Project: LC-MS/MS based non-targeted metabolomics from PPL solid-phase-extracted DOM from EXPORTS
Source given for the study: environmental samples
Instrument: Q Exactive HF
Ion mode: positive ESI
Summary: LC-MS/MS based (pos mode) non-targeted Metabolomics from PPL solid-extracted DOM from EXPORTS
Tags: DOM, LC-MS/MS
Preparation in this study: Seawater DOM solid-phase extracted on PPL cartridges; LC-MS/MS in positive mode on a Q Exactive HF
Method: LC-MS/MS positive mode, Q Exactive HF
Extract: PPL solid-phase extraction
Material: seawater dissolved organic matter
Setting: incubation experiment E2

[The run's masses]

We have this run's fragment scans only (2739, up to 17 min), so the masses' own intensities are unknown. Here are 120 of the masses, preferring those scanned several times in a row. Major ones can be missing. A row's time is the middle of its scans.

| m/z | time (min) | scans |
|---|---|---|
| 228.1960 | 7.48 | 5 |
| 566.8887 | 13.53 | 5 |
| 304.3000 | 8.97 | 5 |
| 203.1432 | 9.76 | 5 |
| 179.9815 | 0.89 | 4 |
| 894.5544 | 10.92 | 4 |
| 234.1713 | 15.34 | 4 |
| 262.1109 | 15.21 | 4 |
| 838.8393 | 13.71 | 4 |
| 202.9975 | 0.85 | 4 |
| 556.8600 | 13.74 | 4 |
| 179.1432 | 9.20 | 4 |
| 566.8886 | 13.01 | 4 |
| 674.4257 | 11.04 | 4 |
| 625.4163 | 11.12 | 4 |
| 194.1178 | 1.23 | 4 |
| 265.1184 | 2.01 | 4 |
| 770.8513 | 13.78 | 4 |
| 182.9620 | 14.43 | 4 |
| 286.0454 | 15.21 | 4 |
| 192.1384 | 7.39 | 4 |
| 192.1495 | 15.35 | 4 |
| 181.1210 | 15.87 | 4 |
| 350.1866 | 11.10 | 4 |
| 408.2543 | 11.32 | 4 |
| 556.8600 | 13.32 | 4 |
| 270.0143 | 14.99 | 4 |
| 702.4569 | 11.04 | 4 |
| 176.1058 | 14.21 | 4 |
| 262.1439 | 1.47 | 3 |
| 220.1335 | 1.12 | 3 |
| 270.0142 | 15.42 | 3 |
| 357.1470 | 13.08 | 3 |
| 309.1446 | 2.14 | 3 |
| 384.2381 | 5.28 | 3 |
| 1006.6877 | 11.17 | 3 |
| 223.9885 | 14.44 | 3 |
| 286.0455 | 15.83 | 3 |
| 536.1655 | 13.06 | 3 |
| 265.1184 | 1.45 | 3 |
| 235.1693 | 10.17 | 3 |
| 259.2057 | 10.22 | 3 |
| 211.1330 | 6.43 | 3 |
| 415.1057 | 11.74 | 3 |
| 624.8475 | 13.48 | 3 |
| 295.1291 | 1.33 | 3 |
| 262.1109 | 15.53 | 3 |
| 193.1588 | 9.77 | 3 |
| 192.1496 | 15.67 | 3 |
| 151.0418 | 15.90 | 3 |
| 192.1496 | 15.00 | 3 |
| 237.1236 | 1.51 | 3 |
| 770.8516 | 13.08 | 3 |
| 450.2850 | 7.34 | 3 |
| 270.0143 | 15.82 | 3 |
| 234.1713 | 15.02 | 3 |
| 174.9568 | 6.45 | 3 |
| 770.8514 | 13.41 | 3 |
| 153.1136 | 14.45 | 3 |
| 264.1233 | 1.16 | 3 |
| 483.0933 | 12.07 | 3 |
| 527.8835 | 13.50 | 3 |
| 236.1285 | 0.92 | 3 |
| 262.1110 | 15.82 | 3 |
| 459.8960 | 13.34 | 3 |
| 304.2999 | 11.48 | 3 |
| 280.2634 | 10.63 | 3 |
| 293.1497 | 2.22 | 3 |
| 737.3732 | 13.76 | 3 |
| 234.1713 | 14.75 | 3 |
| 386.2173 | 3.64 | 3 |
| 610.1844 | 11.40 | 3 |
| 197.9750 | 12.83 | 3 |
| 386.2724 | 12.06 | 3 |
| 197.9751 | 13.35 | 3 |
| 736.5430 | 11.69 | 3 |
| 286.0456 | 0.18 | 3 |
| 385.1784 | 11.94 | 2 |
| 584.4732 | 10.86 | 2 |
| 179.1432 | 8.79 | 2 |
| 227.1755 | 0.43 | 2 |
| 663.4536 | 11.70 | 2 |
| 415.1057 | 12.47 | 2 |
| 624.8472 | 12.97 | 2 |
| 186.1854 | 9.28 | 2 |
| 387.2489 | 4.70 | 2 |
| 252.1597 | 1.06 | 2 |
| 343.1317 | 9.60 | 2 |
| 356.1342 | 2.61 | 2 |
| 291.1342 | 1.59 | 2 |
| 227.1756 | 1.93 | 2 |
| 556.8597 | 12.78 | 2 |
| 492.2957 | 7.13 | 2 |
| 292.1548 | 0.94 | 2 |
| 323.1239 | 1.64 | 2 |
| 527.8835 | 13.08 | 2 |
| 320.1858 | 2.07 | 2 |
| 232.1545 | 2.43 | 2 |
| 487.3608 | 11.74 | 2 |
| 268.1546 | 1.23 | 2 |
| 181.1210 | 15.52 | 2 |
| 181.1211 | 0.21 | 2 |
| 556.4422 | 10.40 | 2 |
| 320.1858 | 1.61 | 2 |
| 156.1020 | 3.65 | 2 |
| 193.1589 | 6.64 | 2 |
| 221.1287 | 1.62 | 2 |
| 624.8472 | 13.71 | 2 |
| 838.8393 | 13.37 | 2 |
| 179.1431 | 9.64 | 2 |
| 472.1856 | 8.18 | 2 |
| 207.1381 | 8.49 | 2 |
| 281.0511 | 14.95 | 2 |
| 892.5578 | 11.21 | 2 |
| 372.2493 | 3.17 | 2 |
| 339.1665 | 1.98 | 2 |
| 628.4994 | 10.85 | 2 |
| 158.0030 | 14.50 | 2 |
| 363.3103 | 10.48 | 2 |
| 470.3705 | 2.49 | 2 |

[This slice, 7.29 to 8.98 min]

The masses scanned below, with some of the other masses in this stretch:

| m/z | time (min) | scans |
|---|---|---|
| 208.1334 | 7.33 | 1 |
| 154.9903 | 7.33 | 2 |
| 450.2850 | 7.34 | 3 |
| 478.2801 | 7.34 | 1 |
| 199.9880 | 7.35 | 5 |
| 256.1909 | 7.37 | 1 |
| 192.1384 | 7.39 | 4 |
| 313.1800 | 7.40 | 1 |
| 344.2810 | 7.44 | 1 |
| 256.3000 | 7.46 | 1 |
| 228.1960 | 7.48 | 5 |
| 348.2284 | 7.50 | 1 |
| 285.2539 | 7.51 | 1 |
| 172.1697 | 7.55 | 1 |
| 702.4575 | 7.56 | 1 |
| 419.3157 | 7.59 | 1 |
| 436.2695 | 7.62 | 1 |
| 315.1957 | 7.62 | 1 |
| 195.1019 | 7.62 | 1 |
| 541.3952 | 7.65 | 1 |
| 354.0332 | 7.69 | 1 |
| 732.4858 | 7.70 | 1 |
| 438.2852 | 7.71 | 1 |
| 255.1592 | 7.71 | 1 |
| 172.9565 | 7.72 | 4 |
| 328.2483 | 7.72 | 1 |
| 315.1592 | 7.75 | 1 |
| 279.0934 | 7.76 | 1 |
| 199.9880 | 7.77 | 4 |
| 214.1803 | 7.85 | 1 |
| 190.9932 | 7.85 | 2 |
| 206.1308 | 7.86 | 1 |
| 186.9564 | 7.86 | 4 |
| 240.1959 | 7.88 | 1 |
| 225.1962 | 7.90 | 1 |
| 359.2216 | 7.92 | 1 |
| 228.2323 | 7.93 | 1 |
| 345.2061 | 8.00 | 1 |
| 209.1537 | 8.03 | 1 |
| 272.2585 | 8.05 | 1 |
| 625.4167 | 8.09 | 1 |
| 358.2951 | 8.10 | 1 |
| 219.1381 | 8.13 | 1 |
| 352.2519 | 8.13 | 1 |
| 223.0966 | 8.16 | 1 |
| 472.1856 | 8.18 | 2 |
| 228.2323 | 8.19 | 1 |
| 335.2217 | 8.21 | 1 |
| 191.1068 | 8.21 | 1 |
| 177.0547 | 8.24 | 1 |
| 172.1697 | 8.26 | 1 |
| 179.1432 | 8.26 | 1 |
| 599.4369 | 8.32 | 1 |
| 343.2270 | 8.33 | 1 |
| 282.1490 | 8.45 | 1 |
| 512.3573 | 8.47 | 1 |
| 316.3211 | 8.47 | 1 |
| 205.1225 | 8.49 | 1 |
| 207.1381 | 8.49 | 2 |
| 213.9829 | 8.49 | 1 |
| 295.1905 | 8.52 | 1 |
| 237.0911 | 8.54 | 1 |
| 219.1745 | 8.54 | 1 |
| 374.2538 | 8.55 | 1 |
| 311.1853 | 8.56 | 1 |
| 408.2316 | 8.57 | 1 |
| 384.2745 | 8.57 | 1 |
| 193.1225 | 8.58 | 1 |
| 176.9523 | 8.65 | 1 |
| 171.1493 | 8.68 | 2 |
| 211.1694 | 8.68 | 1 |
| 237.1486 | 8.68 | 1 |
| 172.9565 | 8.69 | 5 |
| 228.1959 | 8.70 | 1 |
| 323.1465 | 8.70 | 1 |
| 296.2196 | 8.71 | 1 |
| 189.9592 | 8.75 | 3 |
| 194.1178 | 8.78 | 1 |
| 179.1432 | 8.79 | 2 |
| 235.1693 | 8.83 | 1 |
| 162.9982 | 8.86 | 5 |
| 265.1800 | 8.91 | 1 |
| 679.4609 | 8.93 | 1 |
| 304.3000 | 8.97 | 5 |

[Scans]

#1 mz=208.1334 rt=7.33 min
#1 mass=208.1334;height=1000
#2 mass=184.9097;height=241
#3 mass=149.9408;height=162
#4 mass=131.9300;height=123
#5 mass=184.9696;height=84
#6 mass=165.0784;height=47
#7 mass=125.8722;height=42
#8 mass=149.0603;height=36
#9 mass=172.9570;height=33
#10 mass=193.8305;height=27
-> Likely inorganic or metal-containing ion. Estimated probability 0.80.

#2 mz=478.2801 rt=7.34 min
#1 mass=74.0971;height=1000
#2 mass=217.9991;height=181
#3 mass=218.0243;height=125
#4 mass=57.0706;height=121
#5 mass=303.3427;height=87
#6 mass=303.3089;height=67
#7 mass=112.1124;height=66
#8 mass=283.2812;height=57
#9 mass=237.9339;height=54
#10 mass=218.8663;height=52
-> Fragments with one fitting formula: 112.1124 C7H14N+, 74.0971 C4H12N+.

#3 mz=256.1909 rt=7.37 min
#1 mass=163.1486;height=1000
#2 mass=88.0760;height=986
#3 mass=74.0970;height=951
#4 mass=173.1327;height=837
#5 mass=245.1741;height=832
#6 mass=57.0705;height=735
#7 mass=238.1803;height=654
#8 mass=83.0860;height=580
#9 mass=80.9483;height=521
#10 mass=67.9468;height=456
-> Composition C14H26NO3+; not identified further. Estimated probability 0.97.
Peak formulas, by exact mass: 57.0705 C4H9+ | 74.0970 C4H12N+ | 83.0860 C6H11+ | 88.0760 C4H10NO+ | 163.1486 C12H19+ (C2H7NO3 lost) | 173.1327 C13H17+ | 238.1803 C14H24NO2+ (H2O lost)

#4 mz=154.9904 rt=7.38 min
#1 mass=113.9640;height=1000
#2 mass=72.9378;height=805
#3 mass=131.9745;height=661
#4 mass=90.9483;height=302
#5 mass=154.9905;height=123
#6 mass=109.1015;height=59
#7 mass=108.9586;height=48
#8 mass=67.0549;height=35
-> Likely inorganic or metal-containing ion. Estimated probability 0.80.

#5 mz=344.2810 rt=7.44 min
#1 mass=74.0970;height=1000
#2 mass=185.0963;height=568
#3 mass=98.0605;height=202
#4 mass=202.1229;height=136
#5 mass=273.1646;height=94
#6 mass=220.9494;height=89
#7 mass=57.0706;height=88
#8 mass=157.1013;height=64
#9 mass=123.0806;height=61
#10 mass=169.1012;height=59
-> Fragments with one fitting formula: 123.0806 C8H11O+, 98.0605 C5H8NO+, 74.0970 C4H12N+, 57.0706 C4H9+.

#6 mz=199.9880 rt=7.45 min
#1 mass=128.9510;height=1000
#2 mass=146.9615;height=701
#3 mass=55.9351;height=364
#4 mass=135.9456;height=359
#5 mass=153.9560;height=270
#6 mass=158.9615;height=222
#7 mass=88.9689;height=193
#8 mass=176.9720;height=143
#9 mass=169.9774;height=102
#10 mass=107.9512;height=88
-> Likely inorganic or metal-containing ion. Estimated probability 0.80.

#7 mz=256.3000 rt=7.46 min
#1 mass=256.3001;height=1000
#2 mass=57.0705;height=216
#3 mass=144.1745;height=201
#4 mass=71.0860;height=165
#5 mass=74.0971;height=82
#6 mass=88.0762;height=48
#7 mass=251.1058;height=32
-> Composition C17H38N+; not identified further. Estimated probability 1.00. Class: Organonitrogen compounds.
Peak formulas, by exact mass: 57.0705 C4H9+ | 71.0860 C5H11+ | 74.0971 C4H12N+ | 144.1745 C9H22N+ | 256.3001 C17H38N+ precursor

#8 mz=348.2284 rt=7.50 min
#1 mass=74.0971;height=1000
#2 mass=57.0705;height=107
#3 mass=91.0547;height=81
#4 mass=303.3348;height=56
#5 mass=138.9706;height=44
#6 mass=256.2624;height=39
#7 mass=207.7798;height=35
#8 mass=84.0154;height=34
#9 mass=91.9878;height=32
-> Formula candidates: C19H30N3O3+, score 0.66. Top candidate: [M+H]+ of C19H29N3O3. If C19H30N3O3+: fragments: 91.0547 C7H7+, 74.0971 C4H12N+, 57.0705 C4H9+.

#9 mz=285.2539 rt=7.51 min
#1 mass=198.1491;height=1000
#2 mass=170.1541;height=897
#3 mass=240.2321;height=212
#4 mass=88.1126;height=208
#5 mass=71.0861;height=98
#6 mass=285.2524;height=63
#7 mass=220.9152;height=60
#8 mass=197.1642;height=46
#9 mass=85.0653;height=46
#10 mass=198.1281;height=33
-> [M+H]+ of C16H32N2O2; best candidate, uncertain: N,N'-dipentylhexanediamide, CCCCCNC(=O)CCCCC(=O)NCCCCC. Estimated probability 0.58. Class: Fatty Acyls.
Peak formulas, by exact mass: 71.0861 C5H11+ | 85.0653 C5H9O+ | 88.1126 C5H14N+ | 170.1541 C10H20NO+ | 198.1491 C11H20NO2+ (C5H13N lost) | 240.2321 C15H30NO+ (CH3NO lost) | 285.2524 C16H33N2O2+ precursor
Structure candidates for C16H32N2O2 [M+H]+, most likely first: 0.58 N,N'-dipentylhexanediamide, CCCCCNC(=O)CCCCC(=O)NCCCCC | 0.06 N,N'-bis(3-methylbutyl)hexanediamide, CC(C)CCNC(=O)CCCCC(=O)NCCC(C)C | 0.36 other

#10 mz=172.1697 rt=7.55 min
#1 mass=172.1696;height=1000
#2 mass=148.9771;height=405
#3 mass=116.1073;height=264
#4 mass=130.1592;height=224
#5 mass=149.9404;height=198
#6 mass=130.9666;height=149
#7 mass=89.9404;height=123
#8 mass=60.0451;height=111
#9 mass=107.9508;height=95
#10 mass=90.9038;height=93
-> Composition C10H22NO+; not identified further.

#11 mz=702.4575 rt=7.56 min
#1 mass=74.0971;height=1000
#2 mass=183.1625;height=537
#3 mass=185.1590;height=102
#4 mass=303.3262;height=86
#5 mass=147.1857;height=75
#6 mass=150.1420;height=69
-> Fragments with one fitting formula: 74.0971 C4H12N+. Formula candidates: C40H64NO9+, score 0.30.

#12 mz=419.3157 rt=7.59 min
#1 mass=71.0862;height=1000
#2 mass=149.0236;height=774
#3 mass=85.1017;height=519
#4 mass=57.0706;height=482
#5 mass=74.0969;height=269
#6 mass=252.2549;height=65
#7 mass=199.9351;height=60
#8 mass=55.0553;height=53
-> C26H43O4+; most likely C26H42O4 as [M+H]+. No structure assigned. Estimated probability 0.96. Class: Benzene and substituted derivatives.
Peak formulas, by exact mass: 55.0553 C4H7+ | 57.0706 C4H9+ | 71.0862 C5H11+ | 85.1017 C6H13+ | 149.0236 C8H5O3+

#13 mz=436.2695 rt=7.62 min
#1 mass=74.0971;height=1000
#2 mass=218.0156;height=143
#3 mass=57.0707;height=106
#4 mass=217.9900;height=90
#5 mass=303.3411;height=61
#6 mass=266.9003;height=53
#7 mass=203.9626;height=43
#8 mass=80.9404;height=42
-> Ion formula probably C24H38NO6+. This scan alone may not settle the call. Estimated probability 0.72.
Peak formulas, by exact mass: 57.0707 C4H9+ | 74.0971 C4H12N+

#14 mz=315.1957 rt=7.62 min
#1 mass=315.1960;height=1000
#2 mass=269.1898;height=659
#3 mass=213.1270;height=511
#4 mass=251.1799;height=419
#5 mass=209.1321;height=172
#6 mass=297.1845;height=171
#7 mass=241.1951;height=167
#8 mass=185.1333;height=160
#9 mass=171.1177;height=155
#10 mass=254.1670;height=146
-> Composition C20H27O3+; not identified further. Estimated probability 1.00.
Peak formulas, by exact mass: 171.1177 C13H15+ | 185.1333 C14H17+ | 209.1321 C16H17+ | 241.1951 C18H25+ (C2H2O3 lost) | 251.1799 C19H23+ (CH2O2 + H2O lost) | 254.1670 C18H22O+• | 315.1960 C20H27O3+ precursor

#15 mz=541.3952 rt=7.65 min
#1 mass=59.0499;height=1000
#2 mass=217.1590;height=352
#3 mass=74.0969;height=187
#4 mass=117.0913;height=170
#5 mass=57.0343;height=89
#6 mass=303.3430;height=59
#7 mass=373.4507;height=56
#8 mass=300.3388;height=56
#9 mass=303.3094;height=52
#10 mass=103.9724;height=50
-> [M+H]+ of C27H56O10; best candidate, uncertain: PPG (9), CC(O)COC(C)COC(C)COC(C)COC(C)COC(C)COC(C)COC(C)COC(C)CO. Estimated probability 0.69. Class: Organooxygen compounds.
Peak formulas, by exact mass: 57.0343 C3H5O+ | 59.0499 C3H7O+ | 117.0913 C6H13O2+ | 217.1590 C15H21O+
Structure candidates for C27H56O10 [M+H]+, most likely first: 0.69 PPG (9), CC(O)COC(C)COC(C)COC(C)COC(C)COC(C)COC(C)COC(C)COC(C)CO | 0.31 other

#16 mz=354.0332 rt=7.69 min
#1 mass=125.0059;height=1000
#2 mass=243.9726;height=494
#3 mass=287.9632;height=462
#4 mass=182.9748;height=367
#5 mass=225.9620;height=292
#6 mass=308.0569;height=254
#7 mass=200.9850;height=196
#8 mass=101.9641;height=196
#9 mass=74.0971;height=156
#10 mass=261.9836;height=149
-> Likely inorganic or metal-containing ion. Estimated probability 0.80.

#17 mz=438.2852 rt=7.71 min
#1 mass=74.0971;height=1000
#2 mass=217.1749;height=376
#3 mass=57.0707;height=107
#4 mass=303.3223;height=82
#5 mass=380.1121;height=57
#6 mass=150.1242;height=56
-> Ion formula probably C24H40NO6+. This scan alone may not settle the call. Estimated probability 0.78.
Peak formulas, by exact mass: 57.0707 C4H9+ | 74.0971 C4H12N+

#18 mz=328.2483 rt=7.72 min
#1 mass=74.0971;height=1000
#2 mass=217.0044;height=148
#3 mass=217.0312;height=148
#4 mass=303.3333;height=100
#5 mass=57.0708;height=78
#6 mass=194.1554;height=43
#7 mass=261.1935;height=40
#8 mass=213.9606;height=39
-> Composition C18H34NO4+; not identified further. Estimated probability 0.97.
Peak formulas, by exact mass: 57.0708 C4H9+ | 74.0971 C4H12N+ | 194.1554 C12H20NO+

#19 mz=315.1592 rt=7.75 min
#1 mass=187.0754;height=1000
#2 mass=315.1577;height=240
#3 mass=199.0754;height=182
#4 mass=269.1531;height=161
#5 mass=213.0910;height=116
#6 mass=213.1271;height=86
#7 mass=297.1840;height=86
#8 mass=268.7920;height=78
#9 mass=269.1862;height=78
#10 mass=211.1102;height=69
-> [M+H]+ of C19H22O4; best candidate, uncertain: CC(=O)c1ccc2c(c1)C(=O)CC1C(C)(C(=O)O)CCCC21C. Estimated probability 0.54. Class: Prenol lipids.
Peak formulas, by exact mass: 187.0754 C12H11O2+ | 199.0754 C13H11O2+ | 213.0910 C14H13O2+ | 213.1271 C15H17O+ | 315.1577 C19H23O4+ precursor
Structure candidates for C19H22O4 [M+H]+, most likely first: 0.54 CC(=O)c1ccc2c(c1)C(=O)CC1C(C)(C(=O)O)CCCC21C | 0.46 other

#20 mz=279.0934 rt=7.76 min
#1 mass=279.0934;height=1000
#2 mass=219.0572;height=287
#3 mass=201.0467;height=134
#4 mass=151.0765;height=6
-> [M+H]+ of C18H15OP: Triphenylphosphine oxide, O=P(c1ccccc1)(c1ccccc1)c1ccccc1.

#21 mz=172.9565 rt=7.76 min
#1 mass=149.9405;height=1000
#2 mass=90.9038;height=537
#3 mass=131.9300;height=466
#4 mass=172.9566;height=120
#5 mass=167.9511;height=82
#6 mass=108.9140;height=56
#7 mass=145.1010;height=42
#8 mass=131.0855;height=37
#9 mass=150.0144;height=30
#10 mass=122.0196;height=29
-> Likely inorganic or metal-containing ion. Estimated probability 0.80.

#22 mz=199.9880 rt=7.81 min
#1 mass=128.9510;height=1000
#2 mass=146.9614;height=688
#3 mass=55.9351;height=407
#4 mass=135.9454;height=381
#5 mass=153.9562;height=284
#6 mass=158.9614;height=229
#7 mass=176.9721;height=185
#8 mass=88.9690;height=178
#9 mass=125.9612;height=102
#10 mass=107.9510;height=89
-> Likely inorganic or metal-containing ion. Estimated probability 0.80.

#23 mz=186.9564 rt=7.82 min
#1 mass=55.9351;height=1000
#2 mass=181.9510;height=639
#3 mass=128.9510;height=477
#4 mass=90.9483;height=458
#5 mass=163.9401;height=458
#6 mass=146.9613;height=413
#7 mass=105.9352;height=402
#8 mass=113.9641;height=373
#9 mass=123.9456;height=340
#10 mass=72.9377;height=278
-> Likely inorganic or metal-containing ion. Estimated probability 0.80.

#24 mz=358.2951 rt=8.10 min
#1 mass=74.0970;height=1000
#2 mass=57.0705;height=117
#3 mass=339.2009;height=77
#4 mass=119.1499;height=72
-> Composition C20H40NO4+; not identified further. Estimated probability 0.96.
Peak formulas, by exact mass: 57.0705 C4H9+ | 74.0970 C4H12N+

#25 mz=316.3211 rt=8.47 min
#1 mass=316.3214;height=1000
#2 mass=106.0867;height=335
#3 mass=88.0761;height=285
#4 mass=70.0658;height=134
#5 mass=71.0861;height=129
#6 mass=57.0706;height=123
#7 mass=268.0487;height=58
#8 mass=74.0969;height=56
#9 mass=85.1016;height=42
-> Composition C19H42NO2+; not identified further. Estimated probability 1.00.
Peak formulas, by exact mass: 57.0706 C4H9+ | 71.0861 C5H11+ | 85.1016 C6H13+ | 316.3214 C19H42NO2+ precursor

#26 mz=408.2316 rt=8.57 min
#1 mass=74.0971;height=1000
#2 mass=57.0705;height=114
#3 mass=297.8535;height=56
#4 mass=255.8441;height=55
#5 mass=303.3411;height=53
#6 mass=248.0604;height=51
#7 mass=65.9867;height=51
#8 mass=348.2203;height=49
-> Fragments with one fitting formula: 74.0971 C4H12N+, 57.0705 C4H9+.

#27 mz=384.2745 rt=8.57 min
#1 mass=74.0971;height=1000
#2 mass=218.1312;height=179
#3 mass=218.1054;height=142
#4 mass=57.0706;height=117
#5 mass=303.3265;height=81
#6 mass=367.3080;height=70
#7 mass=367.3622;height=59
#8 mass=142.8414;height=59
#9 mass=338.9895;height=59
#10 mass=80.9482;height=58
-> Ion formula probably C21H38NO5+. This scan alone may not settle the call. Estimated probability 0.79.
Peak formulas, by exact mass: 57.0706 C4H9+ | 74.0971 C4H12N+

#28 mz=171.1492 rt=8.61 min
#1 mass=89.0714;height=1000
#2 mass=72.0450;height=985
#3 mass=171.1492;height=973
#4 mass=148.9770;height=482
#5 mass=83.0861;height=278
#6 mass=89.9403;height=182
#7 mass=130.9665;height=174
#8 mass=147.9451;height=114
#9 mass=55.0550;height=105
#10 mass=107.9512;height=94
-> C9H19N2O+; most likely C9H18N2O as [M+H]+. No structure assigned. Estimated probability 0.87.
Peak formulas, by exact mass: 55.0550 C4H7+ | 72.0450 C3H6NO+ (C6H13N lost) | 83.0861 C6H11+ (C3H8N2O lost) | 89.0714 C3H9N2O+ (C6H10 lost) | 171.1492 C9H19N2O+ precursor
Structure candidates for C9H18N2O [M+H]+, most likely first: 0.49 3-Cyclohexyl-1,1-dimethylurea, CN(C)C(=O)NC1CCCCC1 | 0.51 other

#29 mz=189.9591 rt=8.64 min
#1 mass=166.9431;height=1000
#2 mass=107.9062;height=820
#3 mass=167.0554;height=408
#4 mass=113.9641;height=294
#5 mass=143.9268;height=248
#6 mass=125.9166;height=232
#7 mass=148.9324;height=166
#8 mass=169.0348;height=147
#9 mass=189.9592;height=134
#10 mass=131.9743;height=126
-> Likely inorganic or metal-containing ion. Estimated probability 0.80.

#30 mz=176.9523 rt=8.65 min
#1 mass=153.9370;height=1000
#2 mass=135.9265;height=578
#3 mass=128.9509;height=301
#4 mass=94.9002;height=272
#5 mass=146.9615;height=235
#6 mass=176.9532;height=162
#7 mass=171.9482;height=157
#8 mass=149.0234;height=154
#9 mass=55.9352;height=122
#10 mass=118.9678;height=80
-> Likely inorganic or metal-containing ion. Estimated probability 0.80.

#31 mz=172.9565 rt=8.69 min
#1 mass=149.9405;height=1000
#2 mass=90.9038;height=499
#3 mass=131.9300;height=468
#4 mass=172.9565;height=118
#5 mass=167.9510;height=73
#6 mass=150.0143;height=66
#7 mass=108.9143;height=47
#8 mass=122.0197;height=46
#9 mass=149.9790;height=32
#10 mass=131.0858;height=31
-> Likely inorganic or metal-containing ion. Estimated probability 0.80.

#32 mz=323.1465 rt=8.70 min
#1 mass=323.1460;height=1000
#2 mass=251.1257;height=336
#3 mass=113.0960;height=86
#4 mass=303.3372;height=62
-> Composition C15H24NaO6+; not identified further. Estimated probability 0.94.
Peak formulas, by exact mass: 113.0960 C7H13O+ | 251.1257 C12H20NaO4+ (C3H4O2 lost) | 323.1460 C15H24NaO6+ precursor
Structure candidates for C15H24O6 [M+Na]+, most likely first: 0.12 2-[2-(2-prop-2-enoyloxypropoxy)propoxy]propyl prop-2-enoate, C=CC(=O)OCC(C)OCC(C)OCC(C)OC(=O)C=C | 0.88 other

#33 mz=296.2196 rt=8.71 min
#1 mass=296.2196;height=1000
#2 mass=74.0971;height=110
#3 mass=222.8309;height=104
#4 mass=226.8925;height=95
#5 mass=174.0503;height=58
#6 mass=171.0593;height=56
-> Ion formula probably C15H31NNaO3+. Another ion of the same compound would help confirm this.

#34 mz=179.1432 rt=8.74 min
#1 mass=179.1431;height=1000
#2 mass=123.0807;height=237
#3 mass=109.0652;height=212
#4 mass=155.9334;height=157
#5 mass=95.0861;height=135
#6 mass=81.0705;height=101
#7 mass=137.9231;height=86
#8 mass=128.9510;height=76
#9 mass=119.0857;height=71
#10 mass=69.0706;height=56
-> C12H19O+; most likely C12H18O as [M+H]+. No structure assigned. Estimated probability 0.83.
Peak formulas, by exact mass: 69.0706 C5H9+ | 81.0705 C6H9+ (C6H10O lost) | 95.0861 C7H11+ (C5H8O lost) | 109.0652 C7H9O+ (C5H10 lost) | 119.0857 C9H11+ (C3H8O lost) | 123.0807 C8H11O+ (C4H8 lost) | 179.1431 C12H19O+ precursor

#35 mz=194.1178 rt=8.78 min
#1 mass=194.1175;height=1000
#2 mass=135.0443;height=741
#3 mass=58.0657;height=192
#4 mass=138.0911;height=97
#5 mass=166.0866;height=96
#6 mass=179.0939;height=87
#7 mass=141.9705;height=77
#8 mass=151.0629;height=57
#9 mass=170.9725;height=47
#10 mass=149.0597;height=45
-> [M]+ of C11H16NO2; best candidate, uncertain: (4-carboxyphenyl)methyl-trimethylazanium, C[N+](C)(C)Cc1ccc(C(=O)O)cc1. Estimated probability 0.54.
Peak formulas, by exact mass: 58.0657 C3H8N+ | 135.0443 C8H7O2+ (C3H9N lost) | 138.0911 C8H12NO+ (C3H4O lost) | 149.0597 C9H9O2+ (C2H7N lost) | 166.0866 C9H12NO2+ (C2H4 lost) | 179.0939 C10H13NO2+• | 194.1175 C11H16NO2+ precursor
Structure candidates for C11H16NO2 [M]+, most likely first: 0.54 (4-carboxyphenyl)methyl-trimethylazanium, C[N+](C)(C)Cc1ccc(C(=O)O)cc1 | 0.06 (3-carboxyphenyl)methyl-trimethylazanium, C[N+](C)(C)Cc1cccc(C(=O)O)c1 | 0.40 other

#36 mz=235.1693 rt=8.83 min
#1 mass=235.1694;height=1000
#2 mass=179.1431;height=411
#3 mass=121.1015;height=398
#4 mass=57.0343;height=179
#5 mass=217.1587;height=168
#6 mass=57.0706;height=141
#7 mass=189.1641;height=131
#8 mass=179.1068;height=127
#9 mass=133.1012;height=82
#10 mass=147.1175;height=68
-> C15H23O2+; most likely C15H22O2 as [M+H]+. No structure assigned. Estimated probability 0.89.
Peak formulas, by exact mass: 57.0343 C3H5O+ | 57.0706 C4H9+ | 121.1015 C9H13+ | 133.1012 C10H13+ | 147.1175 C11H15+ (C4H8O2 lost) | 179.1068 C11H15O2+ (C4H8 lost) | 179.1431 C12H19O+ (C3H4O lost) | 189.1641 C14H21+ (CH2O2 lost) | 217.1587 C15H21O+ (H2O lost) | 235.1694 C15H23O2+ precursor

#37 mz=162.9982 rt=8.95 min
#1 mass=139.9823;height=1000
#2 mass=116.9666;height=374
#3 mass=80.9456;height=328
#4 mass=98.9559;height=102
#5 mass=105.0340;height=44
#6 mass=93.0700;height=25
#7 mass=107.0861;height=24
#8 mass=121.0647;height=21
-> Likely inorganic or metal-containing ion. Estimated probability 0.80.

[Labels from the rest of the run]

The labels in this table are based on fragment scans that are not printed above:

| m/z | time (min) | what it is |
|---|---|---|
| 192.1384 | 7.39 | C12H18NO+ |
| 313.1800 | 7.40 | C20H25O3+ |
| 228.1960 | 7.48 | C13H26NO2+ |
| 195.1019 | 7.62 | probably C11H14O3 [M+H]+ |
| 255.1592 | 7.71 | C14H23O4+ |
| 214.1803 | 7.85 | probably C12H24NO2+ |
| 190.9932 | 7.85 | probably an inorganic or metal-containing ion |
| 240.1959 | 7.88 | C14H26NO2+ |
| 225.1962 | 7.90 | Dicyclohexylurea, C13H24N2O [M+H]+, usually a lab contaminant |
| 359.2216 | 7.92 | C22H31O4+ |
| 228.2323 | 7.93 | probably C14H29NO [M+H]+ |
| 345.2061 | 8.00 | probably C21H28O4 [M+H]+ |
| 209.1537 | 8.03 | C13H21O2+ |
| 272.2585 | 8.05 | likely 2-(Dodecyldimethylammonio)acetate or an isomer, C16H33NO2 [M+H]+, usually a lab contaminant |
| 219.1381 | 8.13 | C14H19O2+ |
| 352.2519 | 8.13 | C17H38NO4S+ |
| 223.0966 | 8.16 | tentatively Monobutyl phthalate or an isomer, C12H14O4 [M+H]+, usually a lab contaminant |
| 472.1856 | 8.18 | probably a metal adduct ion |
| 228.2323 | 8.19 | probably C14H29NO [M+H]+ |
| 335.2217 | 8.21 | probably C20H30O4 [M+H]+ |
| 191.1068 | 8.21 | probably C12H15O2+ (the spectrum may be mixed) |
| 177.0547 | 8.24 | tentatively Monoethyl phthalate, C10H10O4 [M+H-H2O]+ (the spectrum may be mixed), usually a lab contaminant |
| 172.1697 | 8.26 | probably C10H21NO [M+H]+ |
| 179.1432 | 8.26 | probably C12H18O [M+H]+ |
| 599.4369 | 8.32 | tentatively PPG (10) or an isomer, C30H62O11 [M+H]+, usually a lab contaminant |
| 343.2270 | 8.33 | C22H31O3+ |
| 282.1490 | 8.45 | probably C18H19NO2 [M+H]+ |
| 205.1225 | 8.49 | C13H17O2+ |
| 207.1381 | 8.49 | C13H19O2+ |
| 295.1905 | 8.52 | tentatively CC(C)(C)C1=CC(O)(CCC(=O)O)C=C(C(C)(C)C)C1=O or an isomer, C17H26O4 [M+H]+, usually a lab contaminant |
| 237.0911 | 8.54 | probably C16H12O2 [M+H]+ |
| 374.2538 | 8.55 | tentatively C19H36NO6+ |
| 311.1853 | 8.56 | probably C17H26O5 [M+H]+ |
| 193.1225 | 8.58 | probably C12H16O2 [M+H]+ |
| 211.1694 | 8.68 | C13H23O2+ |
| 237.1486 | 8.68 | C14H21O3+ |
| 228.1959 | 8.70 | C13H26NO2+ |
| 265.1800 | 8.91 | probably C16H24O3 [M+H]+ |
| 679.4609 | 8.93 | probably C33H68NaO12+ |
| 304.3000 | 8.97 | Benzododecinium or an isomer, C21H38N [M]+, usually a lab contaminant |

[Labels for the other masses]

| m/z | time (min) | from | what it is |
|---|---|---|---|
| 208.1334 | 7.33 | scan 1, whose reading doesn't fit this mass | no label |
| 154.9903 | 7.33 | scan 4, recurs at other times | probably an inorganic or metal-containing ion (perhaps background, or a peak's tail) |
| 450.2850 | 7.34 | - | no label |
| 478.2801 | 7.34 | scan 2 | no label |
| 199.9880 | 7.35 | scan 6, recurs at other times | probably an inorganic or metal-containing ion (perhaps background, or a peak's tail) |
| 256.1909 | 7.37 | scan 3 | C14H26NO3+ |
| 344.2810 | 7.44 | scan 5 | no label |
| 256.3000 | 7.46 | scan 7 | C17H38N+ |
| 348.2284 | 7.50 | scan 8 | no label |
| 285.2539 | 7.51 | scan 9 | tentatively N,N'-dipentylhexanediamide, C16H32N2O2 [M+H]+, usually a lab contaminant |
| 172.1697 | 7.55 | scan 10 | probably C10H22NO+ |
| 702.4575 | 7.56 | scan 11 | no label |
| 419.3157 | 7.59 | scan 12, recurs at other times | probably C26H42O4 [M+H]+ (perhaps background, or a peak's tail) |
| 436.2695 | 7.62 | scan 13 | tentatively C24H38NO6+ |
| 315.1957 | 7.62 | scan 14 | C20H27O3+ |
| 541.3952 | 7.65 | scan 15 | tentatively PPG (9), C27H56O10 [M+H]+, usually a lab contaminant |
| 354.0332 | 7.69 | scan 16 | probably an inorganic or metal-containing ion |
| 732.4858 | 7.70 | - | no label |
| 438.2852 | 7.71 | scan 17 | tentatively C24H40NO6+ |
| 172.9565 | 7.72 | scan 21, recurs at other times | probably an inorganic or metal-containing ion (perhaps background, or a peak's tail) |
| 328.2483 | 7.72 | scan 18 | C18H34NO4+ |
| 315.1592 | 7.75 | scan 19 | tentatively CC(=O)c1ccc2c(c1)C(=O)CC1C(C)(C(=O)O)CCCC21C, C19H22O4 [M+H]+ |
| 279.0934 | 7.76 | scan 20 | likely Triphenylphosphine oxide, C18H15OP [M+H]+, usually a lab contaminant |
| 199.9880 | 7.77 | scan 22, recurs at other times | probably an inorganic or metal-containing ion (perhaps background, or a peak's tail) |
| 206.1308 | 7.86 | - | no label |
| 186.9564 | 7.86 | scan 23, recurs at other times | probably an inorganic or metal-containing ion (perhaps background, or a peak's tail) |
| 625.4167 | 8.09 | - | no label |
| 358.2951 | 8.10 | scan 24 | C20H40NO4+ |
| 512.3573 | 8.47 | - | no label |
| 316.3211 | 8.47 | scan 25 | C19H42NO2+ |
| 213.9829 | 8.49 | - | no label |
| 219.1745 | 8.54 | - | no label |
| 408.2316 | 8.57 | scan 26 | no label |
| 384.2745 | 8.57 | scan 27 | tentatively C21H38NO5+ |
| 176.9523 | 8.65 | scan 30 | probably an inorganic or metal-containing ion |
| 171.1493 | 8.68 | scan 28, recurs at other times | probably C9H18N2O [M+H]+ (perhaps background, or a peak's tail) |
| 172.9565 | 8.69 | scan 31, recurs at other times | probably an inorganic or metal-containing ion (perhaps background, or a peak's tail) |
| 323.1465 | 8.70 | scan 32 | C15H24NaO6+ |
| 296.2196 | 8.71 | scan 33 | tentatively C15H31NNaO3+ |
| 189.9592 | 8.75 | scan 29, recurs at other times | probably an inorganic or metal-containing ion (perhaps background, or a peak's tail) |
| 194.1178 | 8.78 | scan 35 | tentatively (4-carboxyphenyl)methyl-trimethylazanium, C11H16NO2 [M]+, usually a lab contaminant |
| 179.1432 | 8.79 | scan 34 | probably C12H18O [M+H]+ |
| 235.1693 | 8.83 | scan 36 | probably C15H22O2 [M+H]+ |
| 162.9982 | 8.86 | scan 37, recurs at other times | probably an inorganic or metal-containing ion (perhaps background, or a peak's tail) |